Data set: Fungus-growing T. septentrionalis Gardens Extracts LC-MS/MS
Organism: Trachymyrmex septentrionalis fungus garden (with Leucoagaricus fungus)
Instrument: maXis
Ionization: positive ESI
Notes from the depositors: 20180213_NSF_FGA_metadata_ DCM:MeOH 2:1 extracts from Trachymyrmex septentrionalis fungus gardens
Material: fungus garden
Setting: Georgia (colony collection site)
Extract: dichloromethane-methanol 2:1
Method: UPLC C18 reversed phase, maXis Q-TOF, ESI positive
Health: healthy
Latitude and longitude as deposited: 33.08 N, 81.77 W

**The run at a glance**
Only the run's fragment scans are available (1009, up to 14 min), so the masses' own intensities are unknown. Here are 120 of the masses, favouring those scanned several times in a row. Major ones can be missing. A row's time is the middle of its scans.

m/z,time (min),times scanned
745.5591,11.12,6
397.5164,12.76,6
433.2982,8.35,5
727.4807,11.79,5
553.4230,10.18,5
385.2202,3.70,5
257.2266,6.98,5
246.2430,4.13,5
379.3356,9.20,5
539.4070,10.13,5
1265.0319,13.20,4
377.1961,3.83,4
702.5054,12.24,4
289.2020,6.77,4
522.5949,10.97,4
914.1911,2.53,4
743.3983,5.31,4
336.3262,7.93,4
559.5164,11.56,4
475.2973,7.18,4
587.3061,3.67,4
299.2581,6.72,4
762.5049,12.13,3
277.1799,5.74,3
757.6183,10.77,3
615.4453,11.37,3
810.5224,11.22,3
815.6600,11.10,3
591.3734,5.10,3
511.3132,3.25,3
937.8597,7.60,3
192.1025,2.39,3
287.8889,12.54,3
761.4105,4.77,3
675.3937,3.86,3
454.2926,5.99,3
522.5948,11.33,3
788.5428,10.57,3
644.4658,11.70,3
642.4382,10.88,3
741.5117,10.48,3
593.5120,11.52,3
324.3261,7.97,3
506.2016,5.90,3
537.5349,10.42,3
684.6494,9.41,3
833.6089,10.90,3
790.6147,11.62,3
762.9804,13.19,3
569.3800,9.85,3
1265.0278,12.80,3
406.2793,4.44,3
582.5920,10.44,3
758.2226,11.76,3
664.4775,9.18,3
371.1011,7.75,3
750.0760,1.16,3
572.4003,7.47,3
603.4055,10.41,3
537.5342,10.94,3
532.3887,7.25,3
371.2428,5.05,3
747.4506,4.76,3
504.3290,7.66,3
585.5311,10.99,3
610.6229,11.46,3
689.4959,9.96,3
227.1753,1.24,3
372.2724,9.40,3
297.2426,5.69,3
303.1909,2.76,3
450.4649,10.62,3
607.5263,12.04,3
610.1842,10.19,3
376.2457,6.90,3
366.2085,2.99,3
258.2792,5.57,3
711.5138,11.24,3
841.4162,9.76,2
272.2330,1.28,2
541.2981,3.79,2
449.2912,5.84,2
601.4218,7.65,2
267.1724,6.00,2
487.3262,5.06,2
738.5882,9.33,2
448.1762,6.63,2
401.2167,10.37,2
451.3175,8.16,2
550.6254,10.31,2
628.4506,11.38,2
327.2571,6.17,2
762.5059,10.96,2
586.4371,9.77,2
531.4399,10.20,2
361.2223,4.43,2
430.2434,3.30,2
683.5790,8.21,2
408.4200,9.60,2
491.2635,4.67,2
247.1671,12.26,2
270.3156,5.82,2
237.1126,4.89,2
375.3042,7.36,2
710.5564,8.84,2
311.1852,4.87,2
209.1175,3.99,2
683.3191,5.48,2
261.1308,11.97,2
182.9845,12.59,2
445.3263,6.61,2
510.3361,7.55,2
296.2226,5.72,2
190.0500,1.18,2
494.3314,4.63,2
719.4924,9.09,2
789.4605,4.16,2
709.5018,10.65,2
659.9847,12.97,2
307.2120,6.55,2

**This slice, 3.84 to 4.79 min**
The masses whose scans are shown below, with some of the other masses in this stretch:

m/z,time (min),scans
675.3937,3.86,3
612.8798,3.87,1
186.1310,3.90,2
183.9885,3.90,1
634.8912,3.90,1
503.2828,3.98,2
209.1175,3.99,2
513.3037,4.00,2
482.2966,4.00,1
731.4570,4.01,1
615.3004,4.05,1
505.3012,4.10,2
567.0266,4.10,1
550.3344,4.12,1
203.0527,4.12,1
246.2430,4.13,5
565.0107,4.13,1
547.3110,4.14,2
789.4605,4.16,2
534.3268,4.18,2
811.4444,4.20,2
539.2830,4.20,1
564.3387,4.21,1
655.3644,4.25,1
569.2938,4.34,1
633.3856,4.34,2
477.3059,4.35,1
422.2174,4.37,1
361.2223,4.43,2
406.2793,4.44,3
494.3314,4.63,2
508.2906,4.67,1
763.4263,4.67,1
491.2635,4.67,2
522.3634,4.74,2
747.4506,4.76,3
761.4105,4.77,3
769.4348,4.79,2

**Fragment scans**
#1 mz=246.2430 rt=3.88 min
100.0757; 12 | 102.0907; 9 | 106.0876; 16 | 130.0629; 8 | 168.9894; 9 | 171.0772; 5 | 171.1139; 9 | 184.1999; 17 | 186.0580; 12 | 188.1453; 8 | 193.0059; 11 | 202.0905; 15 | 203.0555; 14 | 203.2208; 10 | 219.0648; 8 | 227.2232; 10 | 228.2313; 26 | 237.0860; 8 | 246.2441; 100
Ion formula C14H32NO2+; adduct and structure open.

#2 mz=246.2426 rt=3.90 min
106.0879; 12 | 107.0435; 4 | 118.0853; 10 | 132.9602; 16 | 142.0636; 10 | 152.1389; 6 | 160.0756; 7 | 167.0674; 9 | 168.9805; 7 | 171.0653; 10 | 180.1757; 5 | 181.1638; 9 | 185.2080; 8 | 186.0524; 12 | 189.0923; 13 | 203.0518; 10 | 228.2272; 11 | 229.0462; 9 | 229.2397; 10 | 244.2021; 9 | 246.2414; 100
Best ion formula, uncertain: C14H32NO2+.

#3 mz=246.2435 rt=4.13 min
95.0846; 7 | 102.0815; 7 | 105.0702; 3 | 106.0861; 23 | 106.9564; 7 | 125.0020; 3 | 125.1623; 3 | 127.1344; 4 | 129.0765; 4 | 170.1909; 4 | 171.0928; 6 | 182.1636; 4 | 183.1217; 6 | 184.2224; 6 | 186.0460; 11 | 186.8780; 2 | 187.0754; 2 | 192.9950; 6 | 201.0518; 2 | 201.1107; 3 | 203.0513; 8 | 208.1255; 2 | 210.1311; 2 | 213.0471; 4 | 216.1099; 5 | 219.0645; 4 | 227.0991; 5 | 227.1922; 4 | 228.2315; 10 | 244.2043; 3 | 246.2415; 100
Best ion formula, uncertain: C14H32NO2+.

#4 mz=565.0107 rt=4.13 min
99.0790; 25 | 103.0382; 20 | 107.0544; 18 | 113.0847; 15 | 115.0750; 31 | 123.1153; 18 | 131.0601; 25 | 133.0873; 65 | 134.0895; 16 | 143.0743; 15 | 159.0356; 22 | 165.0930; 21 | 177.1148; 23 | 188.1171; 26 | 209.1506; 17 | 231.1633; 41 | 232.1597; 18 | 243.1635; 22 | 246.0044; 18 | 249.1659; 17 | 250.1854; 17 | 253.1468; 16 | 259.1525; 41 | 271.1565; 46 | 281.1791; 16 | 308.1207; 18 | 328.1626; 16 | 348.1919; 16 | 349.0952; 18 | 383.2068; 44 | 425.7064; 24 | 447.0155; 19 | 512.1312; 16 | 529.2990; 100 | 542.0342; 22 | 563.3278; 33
By mass alone: 131.0601 C8H7N2+, 103.0382 C4H7O3+.

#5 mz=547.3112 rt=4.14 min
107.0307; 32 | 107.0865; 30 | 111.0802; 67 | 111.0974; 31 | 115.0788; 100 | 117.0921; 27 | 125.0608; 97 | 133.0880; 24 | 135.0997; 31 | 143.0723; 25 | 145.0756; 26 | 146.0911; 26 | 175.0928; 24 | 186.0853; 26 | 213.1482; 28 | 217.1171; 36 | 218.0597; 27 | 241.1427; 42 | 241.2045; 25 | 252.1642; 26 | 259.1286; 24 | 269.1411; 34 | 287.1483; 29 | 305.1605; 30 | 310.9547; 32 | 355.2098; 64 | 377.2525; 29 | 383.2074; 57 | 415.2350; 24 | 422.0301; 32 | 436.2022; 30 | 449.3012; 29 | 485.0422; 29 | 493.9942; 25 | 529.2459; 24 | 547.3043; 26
By mass alone: 125.0608 C7H9O2+, 117.0921 C6H13O2+, 107.0865 C8H11+.

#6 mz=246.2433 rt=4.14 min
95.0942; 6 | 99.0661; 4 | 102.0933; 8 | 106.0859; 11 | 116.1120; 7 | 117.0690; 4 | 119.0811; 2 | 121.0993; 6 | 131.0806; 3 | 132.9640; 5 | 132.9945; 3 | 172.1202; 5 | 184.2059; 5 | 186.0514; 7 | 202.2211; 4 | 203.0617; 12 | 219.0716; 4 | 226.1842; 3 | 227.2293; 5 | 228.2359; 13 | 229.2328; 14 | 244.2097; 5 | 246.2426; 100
Ion formula C14H32NO2+; adduct and structure open. This scan alone may not settle the call.

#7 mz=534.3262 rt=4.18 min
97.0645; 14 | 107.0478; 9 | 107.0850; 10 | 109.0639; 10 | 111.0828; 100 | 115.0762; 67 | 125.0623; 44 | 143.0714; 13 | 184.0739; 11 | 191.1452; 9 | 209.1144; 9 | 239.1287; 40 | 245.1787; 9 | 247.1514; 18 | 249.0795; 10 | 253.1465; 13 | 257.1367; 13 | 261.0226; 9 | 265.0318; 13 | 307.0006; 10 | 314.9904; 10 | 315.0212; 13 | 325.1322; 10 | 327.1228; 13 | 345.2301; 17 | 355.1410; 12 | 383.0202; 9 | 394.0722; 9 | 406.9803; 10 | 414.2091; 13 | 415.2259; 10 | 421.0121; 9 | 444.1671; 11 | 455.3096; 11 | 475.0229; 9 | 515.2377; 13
Best ion formula, uncertain: C26H48NO10+. Some main peaks are unassigned, so the spectrum may be mixed.

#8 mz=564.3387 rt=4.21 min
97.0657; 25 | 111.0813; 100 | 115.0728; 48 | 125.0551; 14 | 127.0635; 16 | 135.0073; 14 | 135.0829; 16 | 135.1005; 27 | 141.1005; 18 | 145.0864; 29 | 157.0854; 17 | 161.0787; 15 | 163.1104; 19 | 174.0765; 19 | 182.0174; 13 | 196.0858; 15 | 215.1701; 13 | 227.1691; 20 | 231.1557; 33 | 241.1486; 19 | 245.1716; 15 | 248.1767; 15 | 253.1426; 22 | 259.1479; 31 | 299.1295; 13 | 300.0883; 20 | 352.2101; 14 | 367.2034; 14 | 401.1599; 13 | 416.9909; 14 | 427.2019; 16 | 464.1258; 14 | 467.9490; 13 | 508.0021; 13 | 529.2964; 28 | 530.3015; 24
By mass alone: 135.1005 C6H15O3+, 111.0813 C7H11O+, 97.0657 C6H9O+.

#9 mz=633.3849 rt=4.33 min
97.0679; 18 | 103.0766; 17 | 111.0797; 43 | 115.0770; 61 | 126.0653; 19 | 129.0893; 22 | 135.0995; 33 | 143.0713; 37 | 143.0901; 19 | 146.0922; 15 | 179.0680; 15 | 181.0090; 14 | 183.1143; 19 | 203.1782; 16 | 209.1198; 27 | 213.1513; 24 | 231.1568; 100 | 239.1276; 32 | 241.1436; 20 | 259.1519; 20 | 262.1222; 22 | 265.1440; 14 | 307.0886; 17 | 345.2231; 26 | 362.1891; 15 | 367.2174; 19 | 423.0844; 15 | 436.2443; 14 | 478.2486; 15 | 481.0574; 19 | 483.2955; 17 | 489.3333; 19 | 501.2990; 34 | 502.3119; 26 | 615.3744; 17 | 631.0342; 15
Mass differences fit H2O to 615.3744. By mass alone: 103.0766 C5H11O2+.

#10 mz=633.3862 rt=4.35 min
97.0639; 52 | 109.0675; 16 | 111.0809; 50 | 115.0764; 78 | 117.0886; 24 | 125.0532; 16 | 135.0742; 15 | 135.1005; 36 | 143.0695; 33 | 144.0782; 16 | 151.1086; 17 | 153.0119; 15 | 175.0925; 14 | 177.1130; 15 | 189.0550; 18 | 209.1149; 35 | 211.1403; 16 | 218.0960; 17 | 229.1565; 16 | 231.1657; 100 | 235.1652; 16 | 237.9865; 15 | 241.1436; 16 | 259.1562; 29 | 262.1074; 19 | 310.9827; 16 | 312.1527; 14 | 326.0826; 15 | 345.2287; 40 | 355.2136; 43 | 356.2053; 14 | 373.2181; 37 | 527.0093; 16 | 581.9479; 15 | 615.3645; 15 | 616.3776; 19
By mass alone: 135.1005 C6H15O3+, 115.0764 C6H11O2+.

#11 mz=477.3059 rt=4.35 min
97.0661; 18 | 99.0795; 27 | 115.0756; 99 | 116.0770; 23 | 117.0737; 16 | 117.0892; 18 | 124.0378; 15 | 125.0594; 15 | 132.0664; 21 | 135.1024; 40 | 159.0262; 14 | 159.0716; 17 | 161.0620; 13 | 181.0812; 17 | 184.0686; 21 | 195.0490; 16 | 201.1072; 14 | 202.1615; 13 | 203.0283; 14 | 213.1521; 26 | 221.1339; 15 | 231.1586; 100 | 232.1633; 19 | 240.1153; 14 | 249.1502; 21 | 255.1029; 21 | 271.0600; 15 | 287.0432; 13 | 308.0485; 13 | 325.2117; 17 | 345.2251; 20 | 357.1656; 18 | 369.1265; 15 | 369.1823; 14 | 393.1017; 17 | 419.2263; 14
[M+H]+ of C24H44O9, probably 2,2-bis(6-hydroxyhexanoyloxymethyl)butyl 6-hydroxyhexanoate, CCC(COC(=O)CCCCCO)(COC(=O)CCCCCO)COC(=O)CCCCCO. Some main peaks are unassigned, so the spectrum may be mixed.

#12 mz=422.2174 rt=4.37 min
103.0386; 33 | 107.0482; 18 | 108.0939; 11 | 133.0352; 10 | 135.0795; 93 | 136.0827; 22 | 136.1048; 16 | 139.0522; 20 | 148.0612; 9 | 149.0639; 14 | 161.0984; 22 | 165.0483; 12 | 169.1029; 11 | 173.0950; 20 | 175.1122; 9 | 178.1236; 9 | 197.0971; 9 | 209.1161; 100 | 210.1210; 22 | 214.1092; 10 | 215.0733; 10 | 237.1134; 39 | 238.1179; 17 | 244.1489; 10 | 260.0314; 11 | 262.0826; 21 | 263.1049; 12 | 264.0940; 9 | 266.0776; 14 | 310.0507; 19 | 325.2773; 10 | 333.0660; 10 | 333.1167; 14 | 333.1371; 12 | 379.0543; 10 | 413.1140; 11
Best ion formula, uncertain: C22H32NO7+. Confidence 0.83.
Assigned peaks: m/z 103.0386 C4H7O3+ | m/z 107.0482 C7H7O+ | m/z 135.0795 C9H11O+ | m/z 148.0612 C5H10NO4+ | m/z 173.0950 C12H13O+ | m/z 175.1122 C12H15O+ | m/z 178.1236 C11H16NO+ | m/z 197.0971 C14H13O+ | m/z 209.1161 C12H17O3+ | m/z 214.1092 C10H16NO4+ | m/z 237.1134 C13H17O4+ (C9H15NO3 lost) | m/z 262.0826 C14H14O5+• | m/z 266.0776 C13H14O6+•

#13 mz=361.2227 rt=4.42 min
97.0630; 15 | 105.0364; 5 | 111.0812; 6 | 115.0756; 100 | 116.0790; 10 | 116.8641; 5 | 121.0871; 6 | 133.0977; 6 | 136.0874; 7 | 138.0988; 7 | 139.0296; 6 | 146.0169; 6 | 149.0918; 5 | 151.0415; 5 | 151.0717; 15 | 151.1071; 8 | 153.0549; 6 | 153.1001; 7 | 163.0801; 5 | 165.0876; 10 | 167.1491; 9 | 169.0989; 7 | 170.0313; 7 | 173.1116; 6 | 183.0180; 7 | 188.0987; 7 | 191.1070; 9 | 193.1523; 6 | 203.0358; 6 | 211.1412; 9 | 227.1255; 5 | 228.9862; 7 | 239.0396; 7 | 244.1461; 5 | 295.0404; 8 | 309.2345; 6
By mass alone: 151.1071 C5H15N2O3+, 149.0918 C5H13N2O3+, 111.0812 C7H11O+.

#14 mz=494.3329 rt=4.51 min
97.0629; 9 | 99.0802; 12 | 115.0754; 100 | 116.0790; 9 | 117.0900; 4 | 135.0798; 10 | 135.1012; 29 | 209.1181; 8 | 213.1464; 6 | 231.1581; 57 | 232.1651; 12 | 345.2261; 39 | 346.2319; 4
[M+NH4]+ of C24H44O9; a weak lead is 2,2-bis(6-hydroxyhexanoyloxymethyl)butyl 6-hydroxyhexanoate, CCC(COC(=O)CCCCCO)(COC(=O)CCCCCO)COC(=O)CCCCCO or something close to it. Confidence 0.52. Class: Fatty Acyls.
Assigned peaks: m/z 99.0802 C6H11O+ | m/z 115.0754 C6H11O2+ | m/z 117.0900 C6H13O2+ | m/z 135.0798 C9H11O+ | m/z 135.1012 C6H15O3+ | m/z 209.1181 C12H17O3+ | m/z 231.1581 C12H23O4+ | m/z 345.2261 C18H33O6+ (C6H15NO3 lost)
Candidates for C24H44O9 [M+NH4]+, with the chance of each: 2,2-bis(6-hydroxyhexanoyloxymethyl)butyl 6-hydroxyhexanoate, CCC(COC(=O)CCCCCO)(COC(=O)CCCCCO)COC(=O)CCCCCO 0.41 | other 0.59

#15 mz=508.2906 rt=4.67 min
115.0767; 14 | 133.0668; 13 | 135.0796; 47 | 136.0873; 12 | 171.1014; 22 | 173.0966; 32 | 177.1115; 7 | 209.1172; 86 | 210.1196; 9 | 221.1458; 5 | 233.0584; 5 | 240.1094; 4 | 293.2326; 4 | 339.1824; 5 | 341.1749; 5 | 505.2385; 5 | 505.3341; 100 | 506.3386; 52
Best ion formula, uncertain: C27H42NO8+. Confidence 0.52.
Assigned peaks: m/z 115.0767 C6H11O2+ | m/z 135.0796 C9H11O+ | m/z 136.0873 C9H12O+• | m/z 171.1014 C9H15O3+ | m/z 173.0966 C12H13O+ | m/z 209.1172 C12H17O3+ | m/z 233.0584 C16H9O2+ | m/z 240.1094 C8H18NO7+ | m/z 293.2326 C15H33O5+ | m/z 339.1824 C18H27O6+ (C9H15NO2 lost)

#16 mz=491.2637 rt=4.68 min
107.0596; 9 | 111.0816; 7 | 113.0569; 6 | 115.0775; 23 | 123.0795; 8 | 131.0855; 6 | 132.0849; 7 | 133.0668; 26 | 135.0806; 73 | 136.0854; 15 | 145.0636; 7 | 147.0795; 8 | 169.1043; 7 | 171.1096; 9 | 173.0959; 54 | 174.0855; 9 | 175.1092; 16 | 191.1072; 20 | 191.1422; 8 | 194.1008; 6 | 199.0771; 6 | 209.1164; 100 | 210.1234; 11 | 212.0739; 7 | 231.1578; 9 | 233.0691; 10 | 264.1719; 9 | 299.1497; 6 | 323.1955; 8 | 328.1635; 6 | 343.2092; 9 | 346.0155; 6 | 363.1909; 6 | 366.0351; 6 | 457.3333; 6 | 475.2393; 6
Best ion formula, uncertain: C27H39O8+. Confidence 0.57.
Assigned peaks: m/z 111.0816 C7H11O+ | m/z 123.0795 C8H11O+ | m/z 131.0855 C10H11+ | m/z 135.0806 C9H11O+ | m/z 147.0795 C10H11O+ | m/z 173.0959 C12H13O+ | m/z 191.1072 C12H15O2+ | m/z 191.1422 C13H19O+ | m/z 209.1164 C12H17O3+ | m/z 231.1578 C12H23O4+ | m/z 299.1497 C15H23O6+ (C12H16O2 lost) | m/z 343.2092 C18H31O6+ (C9H8O2 lost)

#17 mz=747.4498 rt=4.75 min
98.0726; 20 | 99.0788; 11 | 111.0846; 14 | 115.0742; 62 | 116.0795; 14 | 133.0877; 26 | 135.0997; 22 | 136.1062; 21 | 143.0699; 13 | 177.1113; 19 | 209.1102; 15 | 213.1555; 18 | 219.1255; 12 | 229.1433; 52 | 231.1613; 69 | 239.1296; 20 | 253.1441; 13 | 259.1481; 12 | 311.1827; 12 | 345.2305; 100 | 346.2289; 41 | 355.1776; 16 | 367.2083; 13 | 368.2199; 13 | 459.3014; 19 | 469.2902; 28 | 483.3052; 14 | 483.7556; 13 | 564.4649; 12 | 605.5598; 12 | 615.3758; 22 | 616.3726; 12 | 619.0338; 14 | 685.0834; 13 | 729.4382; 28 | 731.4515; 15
Mass differences fit H2O to 729.4382.

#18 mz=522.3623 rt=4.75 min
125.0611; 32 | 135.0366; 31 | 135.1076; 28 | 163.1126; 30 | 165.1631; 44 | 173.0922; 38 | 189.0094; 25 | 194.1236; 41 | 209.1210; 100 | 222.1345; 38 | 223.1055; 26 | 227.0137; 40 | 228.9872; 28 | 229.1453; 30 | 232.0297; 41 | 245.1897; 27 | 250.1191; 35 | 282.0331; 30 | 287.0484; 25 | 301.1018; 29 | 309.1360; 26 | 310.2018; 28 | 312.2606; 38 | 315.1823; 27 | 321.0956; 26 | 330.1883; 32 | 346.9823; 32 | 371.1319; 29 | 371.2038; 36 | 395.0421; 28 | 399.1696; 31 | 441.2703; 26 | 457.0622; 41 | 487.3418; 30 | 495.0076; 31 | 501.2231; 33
By mass alone: 163.1126 C11H15O+, 125.0611 C7H9O2+.

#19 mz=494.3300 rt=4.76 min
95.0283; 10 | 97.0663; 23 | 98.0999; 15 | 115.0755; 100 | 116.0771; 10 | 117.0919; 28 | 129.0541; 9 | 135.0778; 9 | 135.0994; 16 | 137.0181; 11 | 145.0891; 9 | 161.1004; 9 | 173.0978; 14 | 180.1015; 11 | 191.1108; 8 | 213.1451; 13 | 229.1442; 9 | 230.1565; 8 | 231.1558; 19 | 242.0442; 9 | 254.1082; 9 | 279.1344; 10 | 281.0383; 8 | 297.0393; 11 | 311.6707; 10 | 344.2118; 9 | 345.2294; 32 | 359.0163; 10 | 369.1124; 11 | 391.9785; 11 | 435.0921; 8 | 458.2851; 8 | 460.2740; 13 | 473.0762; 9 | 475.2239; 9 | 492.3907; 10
[M+NH4]+ of C24H44O9, probably 2,2-bis(6-hydroxyhexanoyloxymethyl)butyl 6-hydroxyhexanoate, CCC(COC(=O)CCCCCO)(COC(=O)CCCCCO)COC(=O)CCCCCO.

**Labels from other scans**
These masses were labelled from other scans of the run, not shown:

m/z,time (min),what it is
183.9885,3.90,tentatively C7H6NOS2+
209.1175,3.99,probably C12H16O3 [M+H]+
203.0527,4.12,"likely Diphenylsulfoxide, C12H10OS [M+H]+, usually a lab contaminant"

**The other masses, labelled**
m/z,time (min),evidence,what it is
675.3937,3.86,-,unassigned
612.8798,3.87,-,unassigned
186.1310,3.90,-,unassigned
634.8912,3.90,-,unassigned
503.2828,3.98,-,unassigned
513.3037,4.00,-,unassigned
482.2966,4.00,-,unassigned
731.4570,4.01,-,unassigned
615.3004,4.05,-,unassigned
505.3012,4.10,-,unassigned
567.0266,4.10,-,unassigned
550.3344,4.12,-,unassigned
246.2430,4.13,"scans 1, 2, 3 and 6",probably C14H32NO2+
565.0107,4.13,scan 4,unassigned
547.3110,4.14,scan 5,unassigned
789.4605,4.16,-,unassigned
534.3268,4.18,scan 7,tentatively C26H48NO10+ (the spectrum may be mixed)
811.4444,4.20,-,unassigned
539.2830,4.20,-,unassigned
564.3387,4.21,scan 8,unassigned
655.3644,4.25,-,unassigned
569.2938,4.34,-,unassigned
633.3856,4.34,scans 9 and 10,unassigned
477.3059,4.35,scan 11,"likely 2,2-bis(6-hydroxyhexanoyloxymethyl)butyl 6-hydroxyhexanoate, C24H44O9 [M+H]+ (the spectrum may be mixed), usually a lab contaminant"
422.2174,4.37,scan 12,tentatively C22H32NO7+
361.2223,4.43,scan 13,unassigned
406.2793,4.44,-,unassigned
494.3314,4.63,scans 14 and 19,"likely 2,2-bis(6-hydroxyhexanoyloxymethyl)butyl 6-hydroxyhexanoate, C24H44O9 [M+NH4]+, usually a lab contaminant"
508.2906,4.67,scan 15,tentatively C27H42NO8+
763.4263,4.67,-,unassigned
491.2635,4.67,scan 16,tentatively C27H39O8+
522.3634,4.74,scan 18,unassigned
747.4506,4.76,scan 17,unassigned
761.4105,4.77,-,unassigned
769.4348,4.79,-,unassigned